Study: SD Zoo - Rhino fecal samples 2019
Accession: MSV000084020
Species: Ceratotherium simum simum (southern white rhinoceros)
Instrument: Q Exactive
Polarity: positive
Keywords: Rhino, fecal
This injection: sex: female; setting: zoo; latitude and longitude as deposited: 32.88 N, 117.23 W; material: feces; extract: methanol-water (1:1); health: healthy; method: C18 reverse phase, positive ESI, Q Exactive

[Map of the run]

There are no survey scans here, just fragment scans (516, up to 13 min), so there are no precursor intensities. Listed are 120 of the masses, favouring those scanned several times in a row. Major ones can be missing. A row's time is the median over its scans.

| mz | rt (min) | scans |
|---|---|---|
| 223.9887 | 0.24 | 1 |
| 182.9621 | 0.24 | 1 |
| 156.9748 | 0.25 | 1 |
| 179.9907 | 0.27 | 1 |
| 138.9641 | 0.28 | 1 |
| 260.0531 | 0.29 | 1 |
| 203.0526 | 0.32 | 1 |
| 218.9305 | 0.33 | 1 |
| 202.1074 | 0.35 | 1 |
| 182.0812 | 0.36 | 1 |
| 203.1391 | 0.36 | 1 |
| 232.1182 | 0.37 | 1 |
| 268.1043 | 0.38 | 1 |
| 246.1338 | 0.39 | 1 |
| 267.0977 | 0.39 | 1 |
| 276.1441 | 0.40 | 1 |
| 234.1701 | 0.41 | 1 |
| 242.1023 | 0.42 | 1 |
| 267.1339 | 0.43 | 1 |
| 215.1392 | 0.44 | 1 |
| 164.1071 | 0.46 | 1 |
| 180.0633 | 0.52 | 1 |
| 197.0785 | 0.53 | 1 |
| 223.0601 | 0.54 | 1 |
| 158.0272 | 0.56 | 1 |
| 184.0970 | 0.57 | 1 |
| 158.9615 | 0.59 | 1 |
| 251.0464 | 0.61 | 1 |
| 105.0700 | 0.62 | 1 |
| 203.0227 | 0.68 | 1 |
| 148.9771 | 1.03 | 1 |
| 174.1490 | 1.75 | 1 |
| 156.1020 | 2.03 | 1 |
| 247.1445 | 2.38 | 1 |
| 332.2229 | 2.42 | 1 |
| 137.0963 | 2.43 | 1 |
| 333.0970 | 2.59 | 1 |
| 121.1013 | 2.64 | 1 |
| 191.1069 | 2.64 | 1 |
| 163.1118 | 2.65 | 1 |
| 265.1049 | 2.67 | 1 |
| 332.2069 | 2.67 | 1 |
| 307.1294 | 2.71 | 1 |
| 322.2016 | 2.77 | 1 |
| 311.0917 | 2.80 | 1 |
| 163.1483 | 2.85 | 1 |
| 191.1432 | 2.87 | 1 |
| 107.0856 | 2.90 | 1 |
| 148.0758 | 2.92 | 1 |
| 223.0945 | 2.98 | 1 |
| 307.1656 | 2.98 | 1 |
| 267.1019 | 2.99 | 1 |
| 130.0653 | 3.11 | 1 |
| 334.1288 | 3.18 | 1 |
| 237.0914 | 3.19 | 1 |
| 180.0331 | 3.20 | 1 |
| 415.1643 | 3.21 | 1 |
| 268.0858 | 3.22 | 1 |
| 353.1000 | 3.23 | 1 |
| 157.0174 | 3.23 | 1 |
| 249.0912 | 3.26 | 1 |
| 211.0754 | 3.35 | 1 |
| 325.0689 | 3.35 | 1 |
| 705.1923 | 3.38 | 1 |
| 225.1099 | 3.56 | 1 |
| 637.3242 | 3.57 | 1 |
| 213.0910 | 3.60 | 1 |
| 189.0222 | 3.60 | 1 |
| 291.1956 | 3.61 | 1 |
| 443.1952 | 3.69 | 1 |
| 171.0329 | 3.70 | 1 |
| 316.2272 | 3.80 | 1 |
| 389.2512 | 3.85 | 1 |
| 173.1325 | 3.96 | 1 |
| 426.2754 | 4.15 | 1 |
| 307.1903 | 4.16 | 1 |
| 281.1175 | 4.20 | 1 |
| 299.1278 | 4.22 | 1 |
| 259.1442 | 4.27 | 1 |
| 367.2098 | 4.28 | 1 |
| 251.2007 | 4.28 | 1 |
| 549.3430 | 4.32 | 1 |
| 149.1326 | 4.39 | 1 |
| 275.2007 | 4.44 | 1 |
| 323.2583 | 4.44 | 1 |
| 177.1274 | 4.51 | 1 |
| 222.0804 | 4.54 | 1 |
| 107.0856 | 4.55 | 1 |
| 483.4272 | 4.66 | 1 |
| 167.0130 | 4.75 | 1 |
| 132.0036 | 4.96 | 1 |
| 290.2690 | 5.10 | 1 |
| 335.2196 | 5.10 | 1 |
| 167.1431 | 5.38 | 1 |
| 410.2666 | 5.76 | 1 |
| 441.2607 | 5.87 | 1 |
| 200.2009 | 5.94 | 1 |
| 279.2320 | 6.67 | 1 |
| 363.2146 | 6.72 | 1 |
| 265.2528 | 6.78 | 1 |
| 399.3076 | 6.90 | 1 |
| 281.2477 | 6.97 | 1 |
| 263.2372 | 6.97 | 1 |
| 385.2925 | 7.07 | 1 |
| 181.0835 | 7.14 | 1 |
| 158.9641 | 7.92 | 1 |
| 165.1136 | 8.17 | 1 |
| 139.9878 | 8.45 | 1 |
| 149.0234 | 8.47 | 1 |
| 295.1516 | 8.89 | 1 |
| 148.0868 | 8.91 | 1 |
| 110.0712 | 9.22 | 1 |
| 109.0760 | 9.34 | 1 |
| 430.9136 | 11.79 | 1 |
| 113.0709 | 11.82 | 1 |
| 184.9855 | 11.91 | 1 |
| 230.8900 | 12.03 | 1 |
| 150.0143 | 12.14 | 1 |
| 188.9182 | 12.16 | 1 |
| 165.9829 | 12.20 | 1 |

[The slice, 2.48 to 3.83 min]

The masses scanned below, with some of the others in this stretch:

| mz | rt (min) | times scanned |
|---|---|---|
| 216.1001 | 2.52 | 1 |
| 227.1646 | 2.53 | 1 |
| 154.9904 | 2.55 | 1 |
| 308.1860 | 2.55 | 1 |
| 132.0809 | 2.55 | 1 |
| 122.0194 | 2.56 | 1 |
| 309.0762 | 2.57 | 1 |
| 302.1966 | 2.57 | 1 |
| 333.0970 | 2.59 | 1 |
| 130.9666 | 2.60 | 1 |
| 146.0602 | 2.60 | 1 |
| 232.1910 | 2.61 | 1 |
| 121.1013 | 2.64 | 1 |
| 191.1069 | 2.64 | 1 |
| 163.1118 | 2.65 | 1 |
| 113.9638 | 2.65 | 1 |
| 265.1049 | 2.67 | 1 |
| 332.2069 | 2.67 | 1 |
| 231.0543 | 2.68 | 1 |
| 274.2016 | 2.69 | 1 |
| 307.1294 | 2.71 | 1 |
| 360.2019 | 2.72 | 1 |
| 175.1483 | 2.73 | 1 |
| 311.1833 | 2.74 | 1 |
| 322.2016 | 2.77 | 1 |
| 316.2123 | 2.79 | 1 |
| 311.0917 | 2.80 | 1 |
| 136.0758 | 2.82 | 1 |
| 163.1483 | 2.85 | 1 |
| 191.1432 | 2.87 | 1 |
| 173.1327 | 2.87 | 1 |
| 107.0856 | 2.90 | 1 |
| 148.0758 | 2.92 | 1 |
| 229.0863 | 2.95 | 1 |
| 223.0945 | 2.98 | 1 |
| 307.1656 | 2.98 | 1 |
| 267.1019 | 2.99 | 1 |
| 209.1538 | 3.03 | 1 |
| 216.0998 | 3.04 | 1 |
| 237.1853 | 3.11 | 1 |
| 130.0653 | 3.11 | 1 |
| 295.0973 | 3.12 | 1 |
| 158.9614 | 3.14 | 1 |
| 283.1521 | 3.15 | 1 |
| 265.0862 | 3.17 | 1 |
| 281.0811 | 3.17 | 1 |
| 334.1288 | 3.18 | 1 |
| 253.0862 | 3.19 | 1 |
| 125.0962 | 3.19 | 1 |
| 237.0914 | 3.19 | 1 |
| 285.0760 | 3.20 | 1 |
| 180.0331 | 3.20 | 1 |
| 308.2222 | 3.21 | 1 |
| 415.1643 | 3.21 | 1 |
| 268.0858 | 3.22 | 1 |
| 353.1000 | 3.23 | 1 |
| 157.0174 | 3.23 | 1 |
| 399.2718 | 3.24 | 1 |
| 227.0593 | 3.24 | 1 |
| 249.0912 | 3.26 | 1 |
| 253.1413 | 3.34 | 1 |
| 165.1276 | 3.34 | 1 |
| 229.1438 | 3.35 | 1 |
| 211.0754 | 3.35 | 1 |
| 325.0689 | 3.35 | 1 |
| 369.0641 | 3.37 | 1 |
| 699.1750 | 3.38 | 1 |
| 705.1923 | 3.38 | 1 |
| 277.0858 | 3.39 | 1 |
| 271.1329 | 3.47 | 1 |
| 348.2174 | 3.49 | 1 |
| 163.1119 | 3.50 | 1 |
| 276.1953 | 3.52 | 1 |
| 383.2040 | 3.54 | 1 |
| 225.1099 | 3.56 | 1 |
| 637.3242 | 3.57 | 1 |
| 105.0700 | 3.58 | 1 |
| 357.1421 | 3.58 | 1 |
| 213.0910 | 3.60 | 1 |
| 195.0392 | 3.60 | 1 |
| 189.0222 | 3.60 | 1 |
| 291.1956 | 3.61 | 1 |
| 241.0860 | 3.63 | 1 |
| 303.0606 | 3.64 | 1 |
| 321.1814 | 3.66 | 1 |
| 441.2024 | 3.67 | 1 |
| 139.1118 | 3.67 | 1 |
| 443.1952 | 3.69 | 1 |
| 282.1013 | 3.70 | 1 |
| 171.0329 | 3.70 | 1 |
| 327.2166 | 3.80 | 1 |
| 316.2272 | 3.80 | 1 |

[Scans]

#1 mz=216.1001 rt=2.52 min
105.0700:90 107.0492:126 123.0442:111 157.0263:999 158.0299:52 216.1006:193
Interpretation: Precursor loses C3H9N to 157.0263. By mass alone: 123.0442 C7H7O2+, 107.0492 C7H7O+, 105.0700 C8H9+.

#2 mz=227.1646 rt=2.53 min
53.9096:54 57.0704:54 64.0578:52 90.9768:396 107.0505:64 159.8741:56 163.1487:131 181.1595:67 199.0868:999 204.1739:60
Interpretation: Composition C13H23O3+; not identified further. This ion alone may not settle the call. Some main peaks are unassigned, so the spectrum may be mixed.

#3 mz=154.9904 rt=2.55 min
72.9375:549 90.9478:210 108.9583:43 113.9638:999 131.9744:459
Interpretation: Reads as inorganic or metal-containing ion.

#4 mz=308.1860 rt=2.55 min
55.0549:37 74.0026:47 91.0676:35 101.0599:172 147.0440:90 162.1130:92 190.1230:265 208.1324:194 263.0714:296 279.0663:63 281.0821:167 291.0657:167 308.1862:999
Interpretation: Composition C17H26NO4+; not identified further.
Peak assignments:
- 55.0549 = C4H7+
- 101.0599 = C5H9O2+
- 147.0440 = C9H7O2+ loss of C8H19NO2
- 162.1130 = C7H16NO3+ loss of C10H10O
- 190.1230 = C12H16NO+ loss of C5H10O3
- 208.1324 = C12H18NO2+ loss of C5H8O2
- 308.1862 = C17H26NO4+ precursor

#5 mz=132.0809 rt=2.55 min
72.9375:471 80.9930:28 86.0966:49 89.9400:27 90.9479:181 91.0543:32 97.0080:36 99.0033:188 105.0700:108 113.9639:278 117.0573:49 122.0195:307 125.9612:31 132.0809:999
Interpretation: Best ion formula, uncertain: C9H10N+. Some main peaks are unassigned, so the spectrum may be mixed.

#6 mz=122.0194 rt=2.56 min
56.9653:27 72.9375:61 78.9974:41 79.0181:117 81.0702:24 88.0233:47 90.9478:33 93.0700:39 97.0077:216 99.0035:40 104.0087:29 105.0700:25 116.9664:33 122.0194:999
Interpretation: Precursor loses H2O to 104.0087.

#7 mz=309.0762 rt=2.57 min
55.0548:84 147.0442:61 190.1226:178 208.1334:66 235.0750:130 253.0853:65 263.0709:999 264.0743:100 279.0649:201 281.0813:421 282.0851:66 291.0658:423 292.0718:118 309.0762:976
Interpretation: Composition C18H13O5+; not identified further.
Peak assignments:
- 147.0442 = C9H7O2+ loss of C9H6O3
- 235.0750 = C16H11O2+ loss of C2H2O3
- 253.0853 = C16H13O3+ loss of C2O2
- 263.0709 = C17H11O3+ loss of CH2O2
- 279.0649 = C17H11O4+ loss of CH2O
- 281.0813 = C17H13O4+ loss of CO
- 291.0658 = C18H11O4+ loss of H2O
- 309.0762 = C18H13O5+ precursor

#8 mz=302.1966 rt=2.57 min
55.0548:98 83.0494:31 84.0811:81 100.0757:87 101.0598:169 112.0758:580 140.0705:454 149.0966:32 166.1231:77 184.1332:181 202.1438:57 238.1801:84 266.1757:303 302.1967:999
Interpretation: Composition C15H28NO5+; not identified further.
Peak assignments:
- 55.0548 = C4H7+
- 83.0494 = C5H7O+
- 84.0811 = C5H10N+
- 100.0757 = C5H10NO+
- 101.0598 = C5H9O2+
- 112.0758 = C6H10NO+ loss of C9H18O4
- 140.0705 = C7H10NO2+ loss of C8H18O3
- 149.0966 = C10H13O+
- 166.1231 = C10H16NO+ loss of C5H12O4
- 184.1332 = C10H18NO2+ loss of C5H10O3
- 202.1438 = C10H20NO3+ loss of C5H8O2
- 238.1801 = C14H24NO2+ loss of CH2O2 + H2O
- 266.1757 = C15H24NO3+ loss of 2 H2O
- 302.1967 = C15H28NO5+ precursor

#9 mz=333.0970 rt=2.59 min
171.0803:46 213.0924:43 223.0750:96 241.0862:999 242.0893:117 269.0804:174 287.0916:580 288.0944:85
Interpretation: Ion C17H17O7+, likely [M+H]+ of C17H16O7; structure open.
Peak assignments:
- 171.0803 = C12H11O+ loss of C5H6O6
- 223.0750 = C15H11O2+ loss of C2H6O5
- 241.0862 = C15H13O3+ loss of C2H4O4
- 269.0804 = C16H13O4+ loss of CH2O2 + H2O
- 287.0916 = C16H15O5+ loss of CH2O2

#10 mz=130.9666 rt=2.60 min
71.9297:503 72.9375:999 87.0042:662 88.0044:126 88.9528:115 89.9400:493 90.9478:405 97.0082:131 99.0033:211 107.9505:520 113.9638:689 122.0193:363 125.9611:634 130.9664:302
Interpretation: Probably not a sample metabolite as such: iron adduct ion, FeC2H5NO2+.

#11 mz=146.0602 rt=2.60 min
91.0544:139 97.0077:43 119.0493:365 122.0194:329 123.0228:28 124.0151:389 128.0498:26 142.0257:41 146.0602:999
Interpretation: Composition C9H8NO+; not identified further.

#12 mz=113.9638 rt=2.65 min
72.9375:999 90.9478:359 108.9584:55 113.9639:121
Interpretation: Probably not a sample metabolite as such: iron adduct ion, FeC2H4NO+.

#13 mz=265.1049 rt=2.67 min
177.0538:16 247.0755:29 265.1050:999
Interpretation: Composition C12H18NaO5+; not identified further. This ion alone may not settle the call.

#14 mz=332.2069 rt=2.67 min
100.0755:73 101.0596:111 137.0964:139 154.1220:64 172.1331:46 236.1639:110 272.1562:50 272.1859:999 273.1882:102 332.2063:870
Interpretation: Ion C16H30NO6+, likely [M+H]+ of C16H29NO6; structure open.
Peak assignments:
- 100.0755 = C5H10NO+
- 101.0596 = C5H9O2+
- 137.0964 = C9H13O+ loss of C7H17NO5
- 154.1220 = C9H16NO+ loss of C7H14O5
- 172.1331 = C9H18NO2+ loss of C7H12O4
- 236.1639 = C14H22NO2+
- 272.1859 = C14H26NO4+ loss of C2H4O2
- 332.2063 = C16H30NO6+ precursor

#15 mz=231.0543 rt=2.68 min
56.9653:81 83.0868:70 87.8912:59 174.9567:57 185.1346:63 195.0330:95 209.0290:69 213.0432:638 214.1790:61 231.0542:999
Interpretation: Reads as metal adduct ion. A better scan would help confirm this.

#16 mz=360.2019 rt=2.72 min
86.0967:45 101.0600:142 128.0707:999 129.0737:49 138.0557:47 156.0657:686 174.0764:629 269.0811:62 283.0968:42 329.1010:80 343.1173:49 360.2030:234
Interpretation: Composition C17H30NO7+; not identified further.
Peak assignments:
- 86.0967 = C5H12N+
- 101.0600 = C5H9O2+
- 128.0707 = C6H10NO2+
- 138.0557 = C7H8NO2+
- 156.0657 = C7H10NO3+
- 174.0764 = C7H12NO4+ loss of C10H18O3
- 360.2030 = C17H30NO7+ precursor

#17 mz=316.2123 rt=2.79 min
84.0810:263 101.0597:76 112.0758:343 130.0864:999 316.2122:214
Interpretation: Ion C16H30NO5+, likely [M+H]+ of C16H29NO5; structure open.
Peak assignments:
- 84.0810 = C5H10N+
- 101.0597 = C5H9O2+
- 112.0758 = C6H10NO+
- 130.0864 = C6H12NO2+ loss of C10H18O3
- 316.2122 = C16H30NO5+ precursor

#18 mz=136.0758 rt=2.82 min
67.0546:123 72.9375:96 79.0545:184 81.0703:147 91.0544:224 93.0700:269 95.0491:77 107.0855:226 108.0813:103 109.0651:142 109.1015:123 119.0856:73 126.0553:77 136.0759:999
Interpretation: Composition C8H10NO+; not identified further.
Peak assignments:
- 67.0546 = C5H7+ loss of C3H3NO
- 79.0545 = C6H7+ loss of C2H3NO
- 81.0703 = C6H9+ loss of C2HNO
- 91.0544 = C7H7+ loss of CH3NO
- 93.0700 = C7H9+ loss of HNCO
- 95.0491 = C6H7O+ loss of C2H3N
- 108.0813 = C7H10N+ loss of CO
- 109.0651 = C7H9O+ loss of HCN
- 136.0759 = C8H10NO+ precursor

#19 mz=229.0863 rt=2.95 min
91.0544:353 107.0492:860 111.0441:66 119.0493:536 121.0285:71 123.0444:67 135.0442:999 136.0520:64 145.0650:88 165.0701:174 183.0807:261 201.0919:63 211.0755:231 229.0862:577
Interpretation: Composition C14H13O3+; not identified further.
Peak assignments:
- 91.0544 = C7H7+ loss of C7H6O3
- 107.0492 = C7H7O+ loss of C7H6O2
- 111.0441 = C6H7O2+ loss of C8H6O
- 119.0493 = C8H7O+ loss of C6H6O2
- 121.0285 = C7H5O2+ loss of C7H8O
- 123.0444 = C7H7O2+ loss of C7H6O
- 135.0442 = C8H7O2+ loss of C6H6O
- 145.0650 = C10H9O+ loss of C4H4O2
- 165.0701 = C13H9+ loss of CH2O2 + H2O
- 183.0807 = C13H11O+ loss of CH2O2
- 201.0919 = C13H13O2+ loss of CO
- 211.0755 = C14H11O2+ loss of H2O
- 229.0862 = C14H13O3+ precursor

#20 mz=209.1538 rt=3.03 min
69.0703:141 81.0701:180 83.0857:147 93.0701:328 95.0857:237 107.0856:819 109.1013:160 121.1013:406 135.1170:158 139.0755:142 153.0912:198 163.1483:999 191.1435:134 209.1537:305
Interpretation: Composition C13H21O2+; not identified further.
Peak assignments:
- 69.0703 = C5H9+ loss of C8H12O2
- 81.0701 = C6H9+ loss of C7H12O2
- 83.0857 = C6H11+ loss of C7H10O2
- 93.0701 = C7H9+ loss of C6H12O2
- 95.0857 = C7H11+ loss of C6H10O2
- 107.0856 = C8H11+ loss of C5H10O2
- 109.1013 = C8H13+ loss of C5H8O2
- 121.1013 = C9H13+ loss of C4H8O2
- 135.1170 = C10H15+ loss of C3H6O2
- 139.0755 = C8H11O2+ loss of C5H10
- 153.0912 = C9H13O2+ loss of C4H8
- 163.1483 = C12H19+ loss of CH2O2
- 191.1435 = C13H19O+ loss of H2O
- 209.1537 = C13H21O2+ precursor

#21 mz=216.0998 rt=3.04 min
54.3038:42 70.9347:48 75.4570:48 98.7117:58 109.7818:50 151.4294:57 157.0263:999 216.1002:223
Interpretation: Best ion formula, uncertain: C11H15NNaO2+. A better scan would help confirm this.
Peak assignments:
- 157.0263 = C8H6NaO2+ loss of C3H9N
- 216.1002 = C11H15NNaO2+ precursor

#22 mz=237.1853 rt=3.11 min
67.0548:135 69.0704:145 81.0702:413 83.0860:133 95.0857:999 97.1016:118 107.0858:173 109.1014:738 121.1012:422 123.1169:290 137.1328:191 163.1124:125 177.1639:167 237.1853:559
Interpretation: Composition C15H25O2+; not identified further.
Peak assignments:
- 67.0548 = C5H7+ loss of C10H18O2
- 69.0704 = C5H9+ loss of C10H16O2
- 81.0702 = C6H9+ loss of C9H16O2
- 83.0860 = C6H11+ loss of C9H14O2
- 95.0857 = C7H11+ loss of C8H14O2
- 97.1016 = C7H13+ loss of C8H12O2
- 107.0858 = C8H11+ loss of C7H14O2
- 109.1014 = C8H13+ loss of C7H12O2
- 121.1012 = C9H13+ loss of C6H12O2
- 123.1169 = C9H15+ loss of C6H10O2
- 137.1328 = C10H17+ loss of C5H8O2
- 163.1124 = C11H15O+ loss of C4H10O
- 177.1639 = C13H21+ loss of C2H4O2
- 237.1853 = C15H25O2+ precursor

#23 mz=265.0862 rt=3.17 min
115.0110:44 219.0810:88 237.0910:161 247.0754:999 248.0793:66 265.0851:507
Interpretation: Composition C17H13O3+; not identified further.
Peak assignments:
- 219.0810 = C16H11O+ loss of CH2O2
- 237.0910 = C16H13O2+ loss of CO
- 247.0754 = C17H11O2+ loss of H2O
- 265.0851 = C17H13O3+ precursor

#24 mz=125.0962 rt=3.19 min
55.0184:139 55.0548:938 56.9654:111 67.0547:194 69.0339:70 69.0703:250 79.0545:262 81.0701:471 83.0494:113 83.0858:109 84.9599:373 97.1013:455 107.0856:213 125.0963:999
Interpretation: Composition C8H13O+; not identified further.
Peak assignments:
- 55.0184 = C3H3O+ loss of C5H10
- 55.0548 = C4H7+ loss of C4H6O
- 67.0547 = C5H7+ loss of C3H6O
- 69.0339 = C4H5O+ loss of C4H8
- 69.0703 = C5H9+ loss of C3H4O
- 79.0545 = C6H7+ loss of C2H6O
- 81.0701 = C6H9+ loss of C2H4O
- 83.0494 = C5H7O+ loss of C3H6
- 83.0858 = C6H11+ loss of C2H2O
- 97.1013 = C7H13+ loss of CO
- 107.0856 = C8H11+ loss of H2O
- 125.0963 = C8H13O+ precursor

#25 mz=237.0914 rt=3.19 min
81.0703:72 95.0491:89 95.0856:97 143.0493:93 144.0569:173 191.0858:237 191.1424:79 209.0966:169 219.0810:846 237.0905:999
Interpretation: Composition C16H13O2+; not identified further.
Peak assignments:
- 95.0491 = C6H7O+ loss of C10H6O
- 143.0493 = C10H7O+ loss of C6H6O
- 144.0569 = C10H8O+•
- 191.0858 = C15H11+ loss of CH2O2
- 209.0966 = C15H13O+ loss of CO
- 219.0810 = C16H11O+ loss of H2O
- 237.0905 = C16H13O2+ precursor

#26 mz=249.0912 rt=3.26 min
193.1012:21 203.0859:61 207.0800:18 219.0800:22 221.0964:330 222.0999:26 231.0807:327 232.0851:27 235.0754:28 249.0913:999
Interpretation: Composition C17H13O2+; not identified further.
Peak assignments:
- 193.1012 = C15H13+ loss of C2O2
- 203.0859 = C16H11+ loss of CH2O2
- 207.0800 = C15H11O+ loss of C2H2O
- 219.0800 = C16H11O+ loss of CH2O
- 221.0964 = C16H13O+ loss of CO
- 231.0807 = C17H11O+ loss of H2O
- 235.0754 = C16H11O2+ loss of CH2
- 249.0913 = C17H13O2+ precursor

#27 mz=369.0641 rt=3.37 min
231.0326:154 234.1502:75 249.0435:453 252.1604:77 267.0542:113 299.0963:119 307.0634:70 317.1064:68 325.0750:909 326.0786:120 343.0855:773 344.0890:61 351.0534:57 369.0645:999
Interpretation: Reads as metal adduct ion.

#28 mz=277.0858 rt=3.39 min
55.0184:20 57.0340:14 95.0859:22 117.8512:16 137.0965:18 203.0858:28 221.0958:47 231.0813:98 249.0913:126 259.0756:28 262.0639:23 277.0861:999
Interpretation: Composition C18H13O3+; not identified further.
Peak assignments:
- 55.0184 = C3H3O+
- 57.0340 = C3H5O+
- 203.0858 = C16H11+ loss of C2H2O3
- 221.0958 = C16H13O+ loss of C2O2
- 231.0813 = C17H11O+ loss of CH2O2
- 249.0913 = C17H13O2+ loss of CO
- 259.0756 = C18H11O2+ loss of H2O
- 277.0861 = C18H13O3+ precursor

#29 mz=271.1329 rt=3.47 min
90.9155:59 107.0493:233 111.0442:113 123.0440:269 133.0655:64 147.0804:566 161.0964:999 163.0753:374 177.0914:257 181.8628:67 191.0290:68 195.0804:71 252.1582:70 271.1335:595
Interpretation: Composition C17H19O3+; not identified further.
Peak assignments:
- 107.0493 = C7H7O+ loss of C10H12O2
- 111.0442 = C6H7O2+ loss of C11H12O
- 123.0440 = C7H7O2+ loss of C10H12O
- 133.0655 = C9H9O+ loss of C8H10O2
- 147.0804 = C10H11O+ loss of C7H8O2
- 161.0964 = C11H13O+ loss of C6H6O2
- 163.0753 = C10H11O2+ loss of C7H8O
- 177.0914 = C11H13O2+ loss of C6H6O
- 195.0804 = C14H11O+ loss of C3H8O2
- 271.1335 = C17H19O3+ precursor

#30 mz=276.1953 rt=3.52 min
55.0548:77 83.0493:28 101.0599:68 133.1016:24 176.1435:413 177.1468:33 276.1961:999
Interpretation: Composition C17H26NO2+; not identified further.
Peak assignments:
- 55.0548 = C4H7+
- 83.0493 = C5H7O+ loss of C12H19NO
- 101.0599 = C5H9O2+ loss of C12H17N
- 133.1016 = C10H13+ loss of C7H13NO2
- 176.1435 = C12H18N+ loss of C5H8O2
- 276.1961 = C17H26NO2+ precursor

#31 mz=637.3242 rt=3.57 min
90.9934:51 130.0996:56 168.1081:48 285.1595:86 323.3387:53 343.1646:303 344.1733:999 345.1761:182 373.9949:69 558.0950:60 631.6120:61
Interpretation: Ion C34H45N4O8+, likely [2M+H]+ of C17H22N2O4; structure open. This ion alone may not settle the call.
Peak assignments:
- 285.1595 = C17H21N2O2+
- 343.1646 = C19H23N2O4+
- 344.1733 = C19H24N2O4+•

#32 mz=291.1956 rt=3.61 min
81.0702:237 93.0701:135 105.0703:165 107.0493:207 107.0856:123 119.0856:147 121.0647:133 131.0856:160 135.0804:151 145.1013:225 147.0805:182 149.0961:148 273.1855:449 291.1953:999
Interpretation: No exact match. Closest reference: FA 18:3;O2 ([M+H-H2O]+ 293.2111), shifted by -2.0157 (-H2). Ion formula C18H27O3+. The scaffold is a hypothesis.
Peak assignments:
- 81.0702 = C6H9+
- 93.0701 = C7H9+ loss of C11H18O3
- 105.0703 = C8H9+ loss of C10H18O3
- 107.0493 = C7H7O+ loss of C11H20O2
- 107.0856 = C8H11+ loss of C10H16O3
- 119.0856 = C9H11+ loss of C9H16O3
- 121.0647 = C8H9O+ loss of C10H18O2
- 131.0856 = C10H11+ loss of C8H16O3
- 135.0804 = C9H11O+ loss of C9H16O2
- 145.1013 = C11H13+ loss of C7H14O3
- 147.0805 = C10H11O+ loss of C8H16O2
- 149.0961 = C10H13O+ loss of C8H14O2
- 273.1855 = C18H25O2+ loss of H2O
- 291.1953 = C18H27O3+ precursor

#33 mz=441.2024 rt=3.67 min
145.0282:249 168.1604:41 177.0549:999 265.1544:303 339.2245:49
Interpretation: Diferuloyl putrescine, COc1cc(C=CC(=O)NCCCCNC(=O)C=Cc2ccc(O)c(OC)c2)ccc1O; C24H28N2O6, [M+H]+. No standard was run. Class: Cinnamic acids and derivatives.
Peak assignments:
- 145.0282 = C9H5O2+
- 177.0549 = C10H9O3+ feruloyl acylium
- 265.1544 = C14H21N2O3+ loss of C10H8O3
Chance of each structure for C24H28N2O6 [M+H]+:
- Diferuloyl putrescine, COc1cc(C=CC(=O)NCCCCNC(=O)C=Cc2ccc(O)c(OC)c2)ccc1O: 0.93
- other: 0.07

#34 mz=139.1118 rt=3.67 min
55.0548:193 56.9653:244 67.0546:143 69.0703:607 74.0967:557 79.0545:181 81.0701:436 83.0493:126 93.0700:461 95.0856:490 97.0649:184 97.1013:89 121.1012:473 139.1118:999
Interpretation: Composition C9H15O+; not identified further.
Peak assignments:
- 55.0548 = C4H7+ loss of C5H8O
- 67.0546 = C5H7+ loss of C4H8O
- 69.0703 = C5H9+ loss of C4H6O
- 79.0545 = C6H7+ loss of C3H8O
- 81.0701 = C6H9+ loss of C3H6O
- 83.0493 = C5H7O+ loss of C4H8
- 93.0700 = C7H9+ loss of C2H6O
- 95.0856 = C7H11+ loss of C2H4O
- 97.0649 = C6H9O+ loss of C3H6
- 97.1013 = C7H13+ loss of C2H2O
- 121.1012 = C9H13+ loss of H2O
- 139.1118 = C9H15O+ precursor
Chance of each structure:
- Trans,cis-2,6-Nonadienal, CCC=CCCC=CC=O as [M+H]+: 0.10
- 4-Hydroxynonenal, CCCCCC(O)C=CC=O as [M+H-H2O]+: 0.05
- 2-prop-2-enylcyclohexan-1-one, C=CCC1CCCCC1=O as [M+H]+: 0.03
- other: 0.82

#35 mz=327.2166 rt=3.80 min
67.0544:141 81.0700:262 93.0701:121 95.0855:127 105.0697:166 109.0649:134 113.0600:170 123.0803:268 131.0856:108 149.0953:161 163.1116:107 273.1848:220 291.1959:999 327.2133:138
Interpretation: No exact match. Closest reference: FA 18:2;O3 ([M+H-H2O]+ 311.2217), shifted by +15.9949 (+O). Ion formula C18H31O5+. The formula is firmer than the structure.
Peak assignments:
- 67.0544 = C5H7+
- 81.0700 = C6H9+
- 93.0701 = C7H9+
- 95.0855 = C7H11+
- 105.0697 = C8H9+
- 109.0649 = C7H9O+
- 113.0600 = C6H9O2+
- 123.0803 = C8H11O+
- 131.0856 = C10H11+
- 149.0953 = C10H13O+ loss of C8H18O4
- 163.1116 = C11H15O+ loss of C7H16O4
- 273.1848 = C18H25O2+ loss of 3 H2O
- 291.1959 = C18H27O3+ loss of 2 H2O
- 327.2133 = C18H31O5+ precursor

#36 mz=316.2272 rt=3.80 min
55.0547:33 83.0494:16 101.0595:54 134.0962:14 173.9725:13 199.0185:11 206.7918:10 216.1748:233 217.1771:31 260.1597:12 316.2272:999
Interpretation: Composition C20H30NO2+; not identified further.
Peak assignments:
- 55.0547 = C4H7+
- 83.0494 = C5H7O+
- 101.0595 = C5H9O2+
- 134.0962 = C9H12N+ loss of C11H18O2
- 216.1748 = C15H22N+ loss of C5H8O2
- 316.2272 = C20H30NO2+ precursor

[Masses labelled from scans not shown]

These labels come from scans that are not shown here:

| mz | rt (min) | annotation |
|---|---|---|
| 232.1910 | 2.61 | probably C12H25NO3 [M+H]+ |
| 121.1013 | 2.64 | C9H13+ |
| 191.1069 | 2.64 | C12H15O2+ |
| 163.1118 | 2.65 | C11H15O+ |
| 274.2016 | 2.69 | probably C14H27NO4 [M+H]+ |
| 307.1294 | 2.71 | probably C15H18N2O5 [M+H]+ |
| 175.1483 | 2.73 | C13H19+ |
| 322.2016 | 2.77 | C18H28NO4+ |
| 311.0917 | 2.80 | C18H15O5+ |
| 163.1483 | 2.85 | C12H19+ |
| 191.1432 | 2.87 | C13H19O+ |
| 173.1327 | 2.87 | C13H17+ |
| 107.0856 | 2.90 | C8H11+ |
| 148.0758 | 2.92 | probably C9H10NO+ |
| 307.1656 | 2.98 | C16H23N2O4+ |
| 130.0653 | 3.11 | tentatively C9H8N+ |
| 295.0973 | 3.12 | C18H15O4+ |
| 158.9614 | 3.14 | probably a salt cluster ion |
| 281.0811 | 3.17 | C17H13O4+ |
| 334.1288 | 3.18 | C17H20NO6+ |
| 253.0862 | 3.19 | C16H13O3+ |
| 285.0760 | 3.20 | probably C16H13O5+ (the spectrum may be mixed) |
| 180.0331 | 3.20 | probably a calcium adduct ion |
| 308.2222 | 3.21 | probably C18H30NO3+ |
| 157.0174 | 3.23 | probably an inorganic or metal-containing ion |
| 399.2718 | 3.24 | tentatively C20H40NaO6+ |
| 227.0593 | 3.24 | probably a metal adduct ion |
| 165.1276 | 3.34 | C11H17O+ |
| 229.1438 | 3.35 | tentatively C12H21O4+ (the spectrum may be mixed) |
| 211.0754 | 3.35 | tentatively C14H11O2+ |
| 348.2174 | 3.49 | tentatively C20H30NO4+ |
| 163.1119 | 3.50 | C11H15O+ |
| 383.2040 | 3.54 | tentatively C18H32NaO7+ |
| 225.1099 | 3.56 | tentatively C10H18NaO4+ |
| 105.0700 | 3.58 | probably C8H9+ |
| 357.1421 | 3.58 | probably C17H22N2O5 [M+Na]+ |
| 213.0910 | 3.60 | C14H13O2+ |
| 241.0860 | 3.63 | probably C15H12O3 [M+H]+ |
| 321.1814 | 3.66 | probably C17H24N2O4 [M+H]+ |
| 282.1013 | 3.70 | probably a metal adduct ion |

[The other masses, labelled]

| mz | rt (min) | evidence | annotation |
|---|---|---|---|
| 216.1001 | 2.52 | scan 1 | unlabelled |
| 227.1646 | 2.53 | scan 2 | probably C13H23O3+ (the spectrum may be mixed) |
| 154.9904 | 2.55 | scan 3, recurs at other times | probably an inorganic or metal-containing ion (perhaps background, or a peak's tail) |
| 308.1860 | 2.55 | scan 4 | C17H26NO4+ |
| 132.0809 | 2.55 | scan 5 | tentatively C9H10N+ (the spectrum may be mixed) |
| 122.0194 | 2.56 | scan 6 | unlabelled |
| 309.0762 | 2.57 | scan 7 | C18H13O5+ |
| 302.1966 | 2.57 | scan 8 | C15H28NO5+ |
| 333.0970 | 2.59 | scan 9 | probably C17H16O7 [M+H]+ |
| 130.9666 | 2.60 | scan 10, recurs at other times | probably an iron adduct ion (perhaps background, or a peak's tail) |
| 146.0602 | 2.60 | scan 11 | probably C9H8NO+ |
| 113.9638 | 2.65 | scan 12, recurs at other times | probably an iron adduct ion (perhaps background, or a peak's tail) |
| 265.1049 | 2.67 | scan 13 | probably C12H18NaO5+ |
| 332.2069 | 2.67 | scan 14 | probably C16H29NO6 [M+H]+ |
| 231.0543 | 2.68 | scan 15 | probably a metal adduct ion |
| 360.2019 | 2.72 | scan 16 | C17H30NO7+ |
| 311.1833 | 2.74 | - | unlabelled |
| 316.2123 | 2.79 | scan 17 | probably C16H29NO5 [M+H]+ |
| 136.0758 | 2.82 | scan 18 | C8H10NO+ |
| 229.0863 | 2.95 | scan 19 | C14H13O3+ |
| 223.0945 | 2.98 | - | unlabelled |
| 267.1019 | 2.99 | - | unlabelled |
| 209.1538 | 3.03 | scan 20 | C13H21O2+ |
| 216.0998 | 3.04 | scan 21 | tentatively C11H15NNaO2+ |
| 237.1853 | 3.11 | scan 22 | C15H25O2+ |
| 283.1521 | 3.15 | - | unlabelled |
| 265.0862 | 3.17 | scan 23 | C17H13O3+ |
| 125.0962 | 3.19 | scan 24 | C8H13O+ |
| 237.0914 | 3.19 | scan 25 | C16H13O2+ |
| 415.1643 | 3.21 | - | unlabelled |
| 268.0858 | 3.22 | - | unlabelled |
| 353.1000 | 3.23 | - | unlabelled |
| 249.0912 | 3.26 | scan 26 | C17H13O2+ |
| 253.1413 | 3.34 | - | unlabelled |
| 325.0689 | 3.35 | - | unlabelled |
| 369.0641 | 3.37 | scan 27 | probably a metal adduct ion |
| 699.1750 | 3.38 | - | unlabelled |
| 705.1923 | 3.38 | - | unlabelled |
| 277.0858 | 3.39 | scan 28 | C18H13O3+ |
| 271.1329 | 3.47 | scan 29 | C17H19O3+ |
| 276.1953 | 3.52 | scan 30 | C17H26NO2+ |
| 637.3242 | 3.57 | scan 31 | probably C17H22N2O4 [2M+H]+ |
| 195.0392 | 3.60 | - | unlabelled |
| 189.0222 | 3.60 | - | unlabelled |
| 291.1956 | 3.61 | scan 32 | C18H27O3+ |
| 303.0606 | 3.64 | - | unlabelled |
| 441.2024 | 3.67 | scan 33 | Diferuloyl putrescine, C24H28N2O6 [M+H]+ |
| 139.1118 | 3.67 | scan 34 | C9H15O+ |
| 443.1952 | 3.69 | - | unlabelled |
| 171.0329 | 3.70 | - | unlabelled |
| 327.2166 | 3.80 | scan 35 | C18H31O5+ |
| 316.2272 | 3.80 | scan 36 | C20H30NO2+ |